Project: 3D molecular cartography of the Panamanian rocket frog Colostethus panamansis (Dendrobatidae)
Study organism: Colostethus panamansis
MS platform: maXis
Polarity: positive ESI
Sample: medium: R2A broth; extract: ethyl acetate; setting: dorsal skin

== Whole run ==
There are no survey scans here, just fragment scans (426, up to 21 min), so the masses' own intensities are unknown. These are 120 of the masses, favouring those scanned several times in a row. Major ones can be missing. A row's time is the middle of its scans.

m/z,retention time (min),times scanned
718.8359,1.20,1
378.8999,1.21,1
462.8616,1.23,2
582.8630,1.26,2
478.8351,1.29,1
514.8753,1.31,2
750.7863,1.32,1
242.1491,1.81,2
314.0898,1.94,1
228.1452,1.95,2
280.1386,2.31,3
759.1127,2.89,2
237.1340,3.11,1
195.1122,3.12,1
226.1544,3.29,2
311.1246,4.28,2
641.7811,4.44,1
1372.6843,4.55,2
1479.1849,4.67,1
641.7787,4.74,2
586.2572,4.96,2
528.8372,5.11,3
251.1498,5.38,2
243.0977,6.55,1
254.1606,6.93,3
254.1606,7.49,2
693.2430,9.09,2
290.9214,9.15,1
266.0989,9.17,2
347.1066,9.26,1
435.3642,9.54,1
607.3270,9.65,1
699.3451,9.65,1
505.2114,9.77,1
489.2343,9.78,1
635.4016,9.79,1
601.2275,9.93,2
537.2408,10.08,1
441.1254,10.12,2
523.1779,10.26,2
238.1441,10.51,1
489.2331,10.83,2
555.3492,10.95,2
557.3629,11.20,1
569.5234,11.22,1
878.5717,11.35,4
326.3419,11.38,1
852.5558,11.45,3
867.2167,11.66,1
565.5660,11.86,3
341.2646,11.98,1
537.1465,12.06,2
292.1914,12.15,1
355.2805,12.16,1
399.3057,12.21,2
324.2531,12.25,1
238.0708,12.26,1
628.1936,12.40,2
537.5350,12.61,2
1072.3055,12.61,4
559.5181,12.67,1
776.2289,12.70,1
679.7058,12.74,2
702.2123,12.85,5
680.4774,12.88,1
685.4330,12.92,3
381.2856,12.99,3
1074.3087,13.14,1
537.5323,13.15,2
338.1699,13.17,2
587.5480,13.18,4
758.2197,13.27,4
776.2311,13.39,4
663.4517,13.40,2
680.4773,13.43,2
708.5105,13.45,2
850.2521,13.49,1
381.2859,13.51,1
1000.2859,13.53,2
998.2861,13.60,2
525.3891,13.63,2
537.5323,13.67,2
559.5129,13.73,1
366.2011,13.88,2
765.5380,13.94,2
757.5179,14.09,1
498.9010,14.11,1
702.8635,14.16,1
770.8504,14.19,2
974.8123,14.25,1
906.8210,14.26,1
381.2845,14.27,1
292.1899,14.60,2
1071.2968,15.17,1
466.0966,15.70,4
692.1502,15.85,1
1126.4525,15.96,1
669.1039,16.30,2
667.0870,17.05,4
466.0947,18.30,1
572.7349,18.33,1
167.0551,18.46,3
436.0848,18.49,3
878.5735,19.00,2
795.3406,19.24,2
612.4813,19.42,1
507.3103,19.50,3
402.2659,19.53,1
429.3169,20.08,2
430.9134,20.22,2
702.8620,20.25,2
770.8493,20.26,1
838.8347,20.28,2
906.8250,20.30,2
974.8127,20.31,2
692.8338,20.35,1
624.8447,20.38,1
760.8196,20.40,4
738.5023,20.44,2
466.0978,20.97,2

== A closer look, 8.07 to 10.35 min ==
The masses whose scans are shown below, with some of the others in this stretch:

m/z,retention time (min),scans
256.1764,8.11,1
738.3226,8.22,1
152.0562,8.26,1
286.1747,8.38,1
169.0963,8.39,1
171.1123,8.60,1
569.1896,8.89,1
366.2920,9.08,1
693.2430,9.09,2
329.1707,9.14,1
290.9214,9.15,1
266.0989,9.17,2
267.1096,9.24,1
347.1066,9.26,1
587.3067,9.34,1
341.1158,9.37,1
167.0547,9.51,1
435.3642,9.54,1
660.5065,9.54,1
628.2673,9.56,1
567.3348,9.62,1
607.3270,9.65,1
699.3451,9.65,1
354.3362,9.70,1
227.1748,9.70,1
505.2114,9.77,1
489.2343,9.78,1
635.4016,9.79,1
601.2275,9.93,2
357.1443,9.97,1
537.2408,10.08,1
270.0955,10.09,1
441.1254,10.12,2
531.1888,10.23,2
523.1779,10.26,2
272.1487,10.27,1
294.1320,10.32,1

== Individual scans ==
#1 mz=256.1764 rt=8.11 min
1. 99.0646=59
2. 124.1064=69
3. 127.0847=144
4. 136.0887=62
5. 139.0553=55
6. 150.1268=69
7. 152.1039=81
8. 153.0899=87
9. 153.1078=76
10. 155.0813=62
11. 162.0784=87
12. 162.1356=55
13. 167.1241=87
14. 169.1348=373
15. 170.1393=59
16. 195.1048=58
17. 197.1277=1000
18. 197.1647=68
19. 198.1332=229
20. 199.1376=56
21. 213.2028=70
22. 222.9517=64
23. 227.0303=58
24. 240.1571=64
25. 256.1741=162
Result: C11H22N5O2+; most likely C11H21N5O2 as [M+H]+. No structure assigned. Likely class: Carboxylic acids and derivatives. This scan alone may not settle the call.
Peaks: 155.0813 C7H11N2O2+; 162.1356 C5H16N5O+ (loss of C6H6O); 169.1348 C9H17N2O+ (loss of C2H5N3O); 197.1277 C10H17N2O2+ (loss of CH5N3); 256.1741 C11H22N5O2+ (precursor)
Candidates for C11H21N5O2 [M+H]+, with the chance of each: CC(C)C1NC(=O)C(CCCNC(=N)N)NC1=O (in silico): 14%; something else: 86%

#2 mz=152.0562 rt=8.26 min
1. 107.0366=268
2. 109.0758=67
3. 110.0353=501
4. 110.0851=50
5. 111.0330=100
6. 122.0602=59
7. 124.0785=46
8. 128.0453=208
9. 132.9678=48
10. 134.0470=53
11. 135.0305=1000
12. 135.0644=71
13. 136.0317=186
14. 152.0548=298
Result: Ion formula C5H6N5O+; adduct and structure open. Likely class: Imidazopyrimidines.
Peaks: 107.0366 C4H3N4+ (loss of CH3NO); 110.0353 C4H4N3O+ (loss of CH2N2); 134.0470 C5H4N5+ (loss of H2O); 135.0305 C5H3N4O+ (loss of NH3)

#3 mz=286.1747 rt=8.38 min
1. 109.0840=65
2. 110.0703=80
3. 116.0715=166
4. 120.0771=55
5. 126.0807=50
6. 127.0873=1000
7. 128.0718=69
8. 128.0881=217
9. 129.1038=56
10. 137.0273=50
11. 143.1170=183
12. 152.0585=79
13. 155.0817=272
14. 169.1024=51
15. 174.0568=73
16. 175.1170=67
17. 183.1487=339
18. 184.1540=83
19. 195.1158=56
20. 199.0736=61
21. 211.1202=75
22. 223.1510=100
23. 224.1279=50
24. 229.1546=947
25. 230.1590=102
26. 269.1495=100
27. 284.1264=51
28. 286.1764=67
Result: C13H24N3O4+; most likely C13H23N3O4 as [M+H]+. No structure assigned.
Peaks: 110.0703 C5H8N3+; 116.0715 C5H10NO2+; 120.0771 C3H10N3O2+; 127.0873 C6H11N2O+; 128.0718 C6H10NO2+; 129.1038 C6H13N2O+; 143.1170 C7H15N2O+; 155.0817 C7H11N2O2+; 183.1487 C10H19N2O+; 199.0736 C8H11N2O4+ (loss of C5H13N); 224.1279 C12H18NO3+ (loss of CH6N2O); 229.1546 C11H21N2O3+ (loss of C2H3NO); 269.1495 C13H21N2O4+ (loss of NH3); 286.1764 C13H24N3O4+ (precursor)
Candidates for C13H23N3O4 [M+H]+, with the chance of each: Gly-Pro-Ile, CCC(C)C(NC(=O)C1CCCN1C(=O)CN)C(=O)O: 13%; Gly-Pro-Leu, CC(C)CC(NC(=O)C1CCCN1C(=O)CN)C(=O)O: 8%; something else: 79%

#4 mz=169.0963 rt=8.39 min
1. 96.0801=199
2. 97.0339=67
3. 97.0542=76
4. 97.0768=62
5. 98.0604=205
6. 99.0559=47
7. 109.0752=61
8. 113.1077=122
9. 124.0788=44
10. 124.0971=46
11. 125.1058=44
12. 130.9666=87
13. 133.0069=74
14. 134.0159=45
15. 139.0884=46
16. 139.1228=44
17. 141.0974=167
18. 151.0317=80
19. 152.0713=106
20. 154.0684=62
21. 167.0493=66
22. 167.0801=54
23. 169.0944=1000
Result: Mass differences fit CO2 to 125.1058, C2H4O2 to 109.0752. By mass alone: 113.1077 C6H13N2+, 99.0559 C4H7N2O+, 97.0768 C5H9N2+.

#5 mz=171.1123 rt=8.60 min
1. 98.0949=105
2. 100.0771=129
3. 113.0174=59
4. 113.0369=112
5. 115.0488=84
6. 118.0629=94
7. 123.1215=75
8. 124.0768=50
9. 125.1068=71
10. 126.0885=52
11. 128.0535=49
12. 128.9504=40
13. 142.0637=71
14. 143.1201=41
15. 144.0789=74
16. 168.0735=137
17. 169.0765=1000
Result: By mass alone: 115.0488 C4H7N2O2+, 98.0949 C6H12N+.

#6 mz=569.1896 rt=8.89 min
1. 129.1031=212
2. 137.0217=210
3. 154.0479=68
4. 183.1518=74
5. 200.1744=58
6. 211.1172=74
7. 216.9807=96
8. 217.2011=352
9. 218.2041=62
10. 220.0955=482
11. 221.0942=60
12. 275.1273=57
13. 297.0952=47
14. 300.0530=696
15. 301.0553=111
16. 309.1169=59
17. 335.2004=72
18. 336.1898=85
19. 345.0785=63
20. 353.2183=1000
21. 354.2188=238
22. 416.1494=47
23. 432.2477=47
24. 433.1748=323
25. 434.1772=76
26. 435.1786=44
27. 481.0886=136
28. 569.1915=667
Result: C24H33N4O10S+; most likely C24H32N4O10S as [M+H]+. No structure assigned.
Peaks: 129.1031 C6H13N2O+; 200.1744 C10H22N3O+; 216.9807 C7H5O6S+; 217.2011 C10H25N4O+; 220.0955 C12H14NO3+; 336.1898 C17H26N3O4+; 481.0886 C20H21N2O10S+ (loss of C4H12N2); 569.1915 C24H33N4O10S+ (precursor)
Candidates for C24H32N4O10S [M+H]+, with the chance of each: NCCCCNC(=O)C(CCCCNC(=O)c1cccc(O)c1O)NC(=O)c1cccc(OS(=O)(=O)O)c1O (in silico): 11%; something else: 89%

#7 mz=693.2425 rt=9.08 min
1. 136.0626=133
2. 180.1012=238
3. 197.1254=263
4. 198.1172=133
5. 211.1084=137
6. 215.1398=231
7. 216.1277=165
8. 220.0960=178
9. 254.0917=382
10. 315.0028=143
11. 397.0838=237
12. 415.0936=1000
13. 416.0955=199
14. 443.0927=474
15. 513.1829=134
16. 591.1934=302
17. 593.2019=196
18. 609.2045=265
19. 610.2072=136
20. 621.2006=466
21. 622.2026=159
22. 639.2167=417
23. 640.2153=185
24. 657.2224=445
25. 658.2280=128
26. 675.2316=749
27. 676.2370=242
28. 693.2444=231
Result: Mass differences fit H2O to 675.2316, 2 H2O to 657.2224, C6H12O6 to 513.1829. Candidate ion formulas, none certain: C34H37N4O12+, score 0.18; C39H37N2O10+, score 0.10.

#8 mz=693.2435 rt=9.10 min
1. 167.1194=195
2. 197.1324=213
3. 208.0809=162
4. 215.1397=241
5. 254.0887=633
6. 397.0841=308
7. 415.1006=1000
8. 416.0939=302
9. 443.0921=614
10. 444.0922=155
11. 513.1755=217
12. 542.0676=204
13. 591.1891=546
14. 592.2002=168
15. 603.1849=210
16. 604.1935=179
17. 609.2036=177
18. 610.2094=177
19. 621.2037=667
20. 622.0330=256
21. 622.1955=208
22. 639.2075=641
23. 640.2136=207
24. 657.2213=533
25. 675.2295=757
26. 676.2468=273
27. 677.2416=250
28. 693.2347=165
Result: Mass differences fit H2O to 675.2295, 2 H2O to 657.2213, 3 H2O to 639.2075, C6H12O6 to 513.1755. Candidate ion formulas, none certain: C39H37N2O10+, score 0.20.

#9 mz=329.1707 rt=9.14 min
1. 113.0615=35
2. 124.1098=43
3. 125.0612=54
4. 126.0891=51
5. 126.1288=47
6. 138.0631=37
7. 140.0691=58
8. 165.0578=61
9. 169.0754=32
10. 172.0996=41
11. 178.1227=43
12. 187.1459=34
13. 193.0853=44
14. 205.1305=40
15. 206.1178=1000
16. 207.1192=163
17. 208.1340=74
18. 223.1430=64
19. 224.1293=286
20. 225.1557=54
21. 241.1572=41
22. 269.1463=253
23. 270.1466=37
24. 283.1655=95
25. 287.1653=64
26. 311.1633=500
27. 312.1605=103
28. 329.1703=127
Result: Ion formula probably C15H25N2O6+.
Peaks: 125.0612 C7H9O2+; 126.1288 C8H16N+; 140.0691 C7H10NO2+; 178.1227 C11H16NO+; 193.0853 C11H13O3+; 206.1178 C12H16NO2+; 208.1340 C12H18NO2+; 223.1430 C12H19N2O2+; 224.1293 C12H18NO3+; 241.1572 C12H21N2O3+ (loss of C3H4O3); 283.1655 C14H23N2O4+ (loss of CH2O2); 311.1633 C15H23N2O5+ (loss of H2O); 329.1703 C15H25N2O6+ (precursor)

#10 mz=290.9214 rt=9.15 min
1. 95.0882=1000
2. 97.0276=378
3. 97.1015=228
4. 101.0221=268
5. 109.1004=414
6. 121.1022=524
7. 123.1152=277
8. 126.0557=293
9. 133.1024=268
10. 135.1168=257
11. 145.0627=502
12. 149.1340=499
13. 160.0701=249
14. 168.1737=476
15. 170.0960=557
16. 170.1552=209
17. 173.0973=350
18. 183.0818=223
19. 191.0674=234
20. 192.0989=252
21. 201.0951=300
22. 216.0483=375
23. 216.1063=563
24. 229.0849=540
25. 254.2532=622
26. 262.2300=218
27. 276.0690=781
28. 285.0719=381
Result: No annotation.

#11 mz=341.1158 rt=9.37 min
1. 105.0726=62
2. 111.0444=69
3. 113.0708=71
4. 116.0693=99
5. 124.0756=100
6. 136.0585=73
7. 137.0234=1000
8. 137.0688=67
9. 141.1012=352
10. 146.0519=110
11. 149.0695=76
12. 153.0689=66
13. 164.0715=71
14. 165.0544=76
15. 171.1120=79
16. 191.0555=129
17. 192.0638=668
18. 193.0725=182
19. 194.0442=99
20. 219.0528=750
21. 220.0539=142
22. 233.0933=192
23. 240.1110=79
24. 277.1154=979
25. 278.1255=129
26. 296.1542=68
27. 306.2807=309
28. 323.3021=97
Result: By mass alone: 116.0693 C5H10NO2+. Candidate ion formulas, none certain: C15H21N2O5S+, score 0.12.

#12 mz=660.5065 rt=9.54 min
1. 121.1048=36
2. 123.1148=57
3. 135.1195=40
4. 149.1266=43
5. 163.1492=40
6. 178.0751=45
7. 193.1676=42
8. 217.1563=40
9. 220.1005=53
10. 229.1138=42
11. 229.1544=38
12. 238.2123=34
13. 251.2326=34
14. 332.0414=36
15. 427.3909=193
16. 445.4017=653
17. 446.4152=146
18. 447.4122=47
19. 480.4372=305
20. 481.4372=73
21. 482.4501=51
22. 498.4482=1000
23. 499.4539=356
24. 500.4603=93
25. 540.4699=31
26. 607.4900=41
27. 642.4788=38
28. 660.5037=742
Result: Mass differences fit C6H10O5 to 498.4482, C6H12O6 to 480.4372.

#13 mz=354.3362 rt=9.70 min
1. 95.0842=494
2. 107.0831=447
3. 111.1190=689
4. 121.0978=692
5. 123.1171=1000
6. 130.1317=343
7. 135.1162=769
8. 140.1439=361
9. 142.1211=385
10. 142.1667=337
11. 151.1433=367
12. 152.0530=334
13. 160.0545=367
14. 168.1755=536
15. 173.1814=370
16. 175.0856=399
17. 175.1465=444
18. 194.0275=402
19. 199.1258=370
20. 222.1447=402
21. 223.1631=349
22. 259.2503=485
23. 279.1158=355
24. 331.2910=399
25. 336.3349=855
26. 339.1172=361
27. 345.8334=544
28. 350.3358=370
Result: Ion formula probably C22H44NO2+. Much of the strong signal is not assigned to this ion.

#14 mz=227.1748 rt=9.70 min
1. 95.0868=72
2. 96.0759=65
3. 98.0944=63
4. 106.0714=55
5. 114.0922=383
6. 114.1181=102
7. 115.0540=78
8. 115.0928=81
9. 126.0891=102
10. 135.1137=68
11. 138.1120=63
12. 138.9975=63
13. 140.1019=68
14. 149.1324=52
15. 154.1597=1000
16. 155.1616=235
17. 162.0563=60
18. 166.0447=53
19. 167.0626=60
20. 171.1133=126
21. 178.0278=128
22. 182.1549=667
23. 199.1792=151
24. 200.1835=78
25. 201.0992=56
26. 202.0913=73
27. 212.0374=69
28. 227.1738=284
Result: C12H23N2O2+; most likely C12H22N2O2 as [M+H]+. No structure assigned. Likely class: Carboxylic acids and derivatives.
Peaks: 95.0868 C7H11+; 114.0922 C6H12NO+; 115.0540 C9H7+; 135.1137 C5H15N2O2+ (loss of C7H8); 149.1324 C11H17+ (loss of CH6N2O2); 154.1597 C10H20N+ (loss of C2H3NO2); 171.1133 C8H15N2O2+ (loss of C4H8); 182.1549 C11H20NO+ (loss of CH3NO); 199.1792 C11H23N2O+ (loss of CO); 227.1738 C12H23N2O2+ (precursor)
Candidates for C12H22N2O2 [M+H]+, with the chance of each: Cyclo(L-leucyl-leucyl), CC(C)CC1NC(=O)C(CC(C)C)NC1=O: 49%; Cyclo-(Leu-Ile), CCC(C)C1N=C(O)C(CC(C)C)N=C1O: 6%; cyclo(L-isoleucyl-isoleucyl), CCC(C)C1NC(=O)C(C(C)CC)NC1=O: 5%; something else: 40%

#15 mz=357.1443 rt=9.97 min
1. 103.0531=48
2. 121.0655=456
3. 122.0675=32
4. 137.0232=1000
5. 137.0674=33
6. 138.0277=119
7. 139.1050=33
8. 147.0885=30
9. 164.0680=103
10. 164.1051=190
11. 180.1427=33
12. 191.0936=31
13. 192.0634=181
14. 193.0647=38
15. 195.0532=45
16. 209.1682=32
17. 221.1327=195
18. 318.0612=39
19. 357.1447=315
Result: Ion formula probably C19H21N2O5+.
Peaks: 103.0531 C8H7+; 121.0655 C8H9O+; 137.0232 C7H5O3+; 192.0634 C10H10NO3+; 221.1327 C17H17+; 357.1447 C19H21N2O5+ (precursor)
Candidates for C19H20N2O5 [M+H]+, with the chance of each: CC1OC(c2cccc(O)c2O)=NC1C(=O)NCCc1ccc(O)cc1 (in silico): 14%; something else: 86%

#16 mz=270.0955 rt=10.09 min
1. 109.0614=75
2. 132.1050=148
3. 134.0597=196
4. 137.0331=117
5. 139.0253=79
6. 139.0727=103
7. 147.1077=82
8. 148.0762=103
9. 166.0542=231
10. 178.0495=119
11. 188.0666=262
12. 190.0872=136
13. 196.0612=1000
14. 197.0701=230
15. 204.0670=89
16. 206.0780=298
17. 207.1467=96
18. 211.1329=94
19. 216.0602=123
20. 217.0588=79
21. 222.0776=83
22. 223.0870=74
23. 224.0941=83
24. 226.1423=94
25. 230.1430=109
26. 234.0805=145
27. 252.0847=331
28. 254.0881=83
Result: Mass differences fit H2O to 252.0847, CH2O2 + H2O to 206.0780. Candidate ion formulas, none certain: C12H16NO6+, score 0.72; C10H17NNaO6+, score 0.11. The first would be C12H15NO6 as [M+H]+. If C12H16NO6+: peaks explained: 252.0847 C12H14NO5+, 224.0941 C11H14NO4+, 222.0776 C11H12NO4+, 204.0670 C11H10NO3+, 196.0612 C9H10NO4+, 190.0872 C11H12NO2+, 178.0495 C9H8NO3+, 148.0762 C9H10NO+, 139.0253 C3H7O6+, 134.0597 C8H8NO+.

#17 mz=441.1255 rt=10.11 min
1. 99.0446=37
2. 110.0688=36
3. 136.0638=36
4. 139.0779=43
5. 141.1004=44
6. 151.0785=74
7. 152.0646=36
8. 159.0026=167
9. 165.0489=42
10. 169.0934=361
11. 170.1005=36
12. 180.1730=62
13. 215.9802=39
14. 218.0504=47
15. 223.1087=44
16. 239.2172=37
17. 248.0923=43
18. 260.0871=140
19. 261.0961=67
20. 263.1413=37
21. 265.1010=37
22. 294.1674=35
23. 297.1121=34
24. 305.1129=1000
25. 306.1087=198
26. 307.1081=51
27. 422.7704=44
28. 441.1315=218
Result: [M+Na]+ of C20H22N2O8; best candidate, uncertain: Azotochelin, O=C(NCCCCC(NC(=O)c1cccc(O)c1O)C(=O)O)c1cccc(O)c1O.
Peaks: 165.0489 C4H9N2O5+; 169.0934 C6H14N2NaO2+; 306.1087 C17H17NNaO3+; 441.1315 C20H22N2NaO8+ (precursor)
Candidates for C20H22N2O8 [M+Na]+, with the chance of each: Azotochelin, O=C(NCCCCC(NC(=O)c1cccc(O)c1O)C(=O)O)c1cccc(O)c1O: 69%; something else: 31%

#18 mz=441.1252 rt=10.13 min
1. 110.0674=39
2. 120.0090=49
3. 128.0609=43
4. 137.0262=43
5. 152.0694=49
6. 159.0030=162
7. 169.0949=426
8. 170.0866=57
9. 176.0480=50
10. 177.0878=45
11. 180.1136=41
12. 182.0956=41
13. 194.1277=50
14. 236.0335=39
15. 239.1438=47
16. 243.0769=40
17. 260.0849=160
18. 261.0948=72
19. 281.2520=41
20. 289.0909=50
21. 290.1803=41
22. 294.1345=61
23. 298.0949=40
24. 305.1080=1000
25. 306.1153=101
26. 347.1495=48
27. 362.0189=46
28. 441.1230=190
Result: Ion formula probably C20H22N2NaO8+.

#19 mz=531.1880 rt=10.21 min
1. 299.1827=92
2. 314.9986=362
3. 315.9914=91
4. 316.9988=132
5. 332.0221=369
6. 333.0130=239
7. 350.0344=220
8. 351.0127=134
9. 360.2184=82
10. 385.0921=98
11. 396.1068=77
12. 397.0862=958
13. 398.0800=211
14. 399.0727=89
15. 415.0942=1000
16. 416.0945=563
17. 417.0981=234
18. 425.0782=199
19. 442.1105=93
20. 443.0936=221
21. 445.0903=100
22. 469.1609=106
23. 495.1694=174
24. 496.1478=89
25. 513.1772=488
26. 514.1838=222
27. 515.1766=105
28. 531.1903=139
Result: Mass differences fit H2O to 513.1772, 2 H2O to 495.1694.

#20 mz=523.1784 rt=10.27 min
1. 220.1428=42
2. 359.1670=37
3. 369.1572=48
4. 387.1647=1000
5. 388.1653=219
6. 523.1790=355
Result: Candidate ion formulas, none certain: C20H31N2O14+, score 0.11.

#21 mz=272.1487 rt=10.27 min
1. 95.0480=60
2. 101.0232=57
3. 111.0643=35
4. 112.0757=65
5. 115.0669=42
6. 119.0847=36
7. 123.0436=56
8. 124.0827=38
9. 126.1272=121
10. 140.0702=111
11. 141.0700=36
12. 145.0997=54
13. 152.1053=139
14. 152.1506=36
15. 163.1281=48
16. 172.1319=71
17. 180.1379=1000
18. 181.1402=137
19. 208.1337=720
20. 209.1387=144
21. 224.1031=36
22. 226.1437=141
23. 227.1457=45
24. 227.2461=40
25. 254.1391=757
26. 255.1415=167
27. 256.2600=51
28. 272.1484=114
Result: C13H22NO5+; most likely C13H21NO5 as [M+H]+. No structure assigned.
Peaks: 95.0480 C6H7O+; 101.0232 C4H5O3+; 112.0757 C6H10NO+; 123.0436 C7H7O2+; 126.1272 C8H16N+; 140.0702 C7H10NO2+; 145.0997 C11H13+; 152.1053 C9H14NO+; 172.1319 C9H18NO2+; 180.1379 C11H18NO+ (loss of C2H4O4); 208.1337 C12H18NO2+ (loss of CH2O2 + H2O); 226.1437 C12H20NO3+ (loss of CH2O2); 254.1391 C13H20NO4+ (loss of H2O); 272.1484 C13H22NO5+ (precursor)

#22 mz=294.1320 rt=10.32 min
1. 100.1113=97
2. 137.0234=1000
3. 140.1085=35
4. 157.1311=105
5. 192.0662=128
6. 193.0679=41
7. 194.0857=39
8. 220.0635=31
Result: Appears at about the same time as scan 21, and together they fit one molecule, C13H21NO5, as [M+H]+ there and [M+Na]+ here. So this ion is probably C13H21NNaO5+.
Peaks: 100.1113 C6H14N+; 137.0234 C7H5O3+; 192.0662 C10H10NO3+

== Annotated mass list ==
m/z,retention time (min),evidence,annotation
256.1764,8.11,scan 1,probably C11H21N5O2 [M+H]+
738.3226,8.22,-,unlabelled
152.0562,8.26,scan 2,C5H6N5O+
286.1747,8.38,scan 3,probably C13H23N3O4 [M+H]+
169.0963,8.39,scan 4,unlabelled
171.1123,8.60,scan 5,unlabelled
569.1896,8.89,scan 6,probably C24H32N4O10S [M+H]+
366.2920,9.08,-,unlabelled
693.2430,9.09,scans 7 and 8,unlabelled
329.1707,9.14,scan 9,tentatively C15H25N2O6+
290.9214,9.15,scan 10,unlabelled
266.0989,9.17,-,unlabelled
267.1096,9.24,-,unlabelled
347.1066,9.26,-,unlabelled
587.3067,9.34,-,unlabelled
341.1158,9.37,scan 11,unlabelled
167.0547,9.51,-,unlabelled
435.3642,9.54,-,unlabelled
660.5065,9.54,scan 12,unlabelled
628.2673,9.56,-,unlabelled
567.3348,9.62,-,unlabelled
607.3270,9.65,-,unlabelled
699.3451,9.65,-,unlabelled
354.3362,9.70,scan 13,tentatively C22H44NO2+ (the spectrum may be mixed)
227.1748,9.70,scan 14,probably C12H22N2O2 [M+H]+
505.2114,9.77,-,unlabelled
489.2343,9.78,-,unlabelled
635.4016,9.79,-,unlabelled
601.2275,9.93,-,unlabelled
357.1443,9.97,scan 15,tentatively C19H21N2O5+
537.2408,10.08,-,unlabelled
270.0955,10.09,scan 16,unlabelled
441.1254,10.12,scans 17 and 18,"tentatively Azotochelin, C20H22N2O8 [M+Na]+"
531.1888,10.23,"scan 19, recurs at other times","unlabelled (perhaps background, or a peak's tail)"
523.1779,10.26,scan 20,unlabelled
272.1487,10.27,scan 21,probably C13H21NO5 [M+H]+
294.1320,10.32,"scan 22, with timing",probably [M+Na]+ of the molecule that gives 272.1487 (C13H21NO5)

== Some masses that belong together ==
- At 10.27 min, 2 masses probably come from one molecule, C13H21NO5: 272.1487 [M+H]+ and 294.1320 [M+Na]+.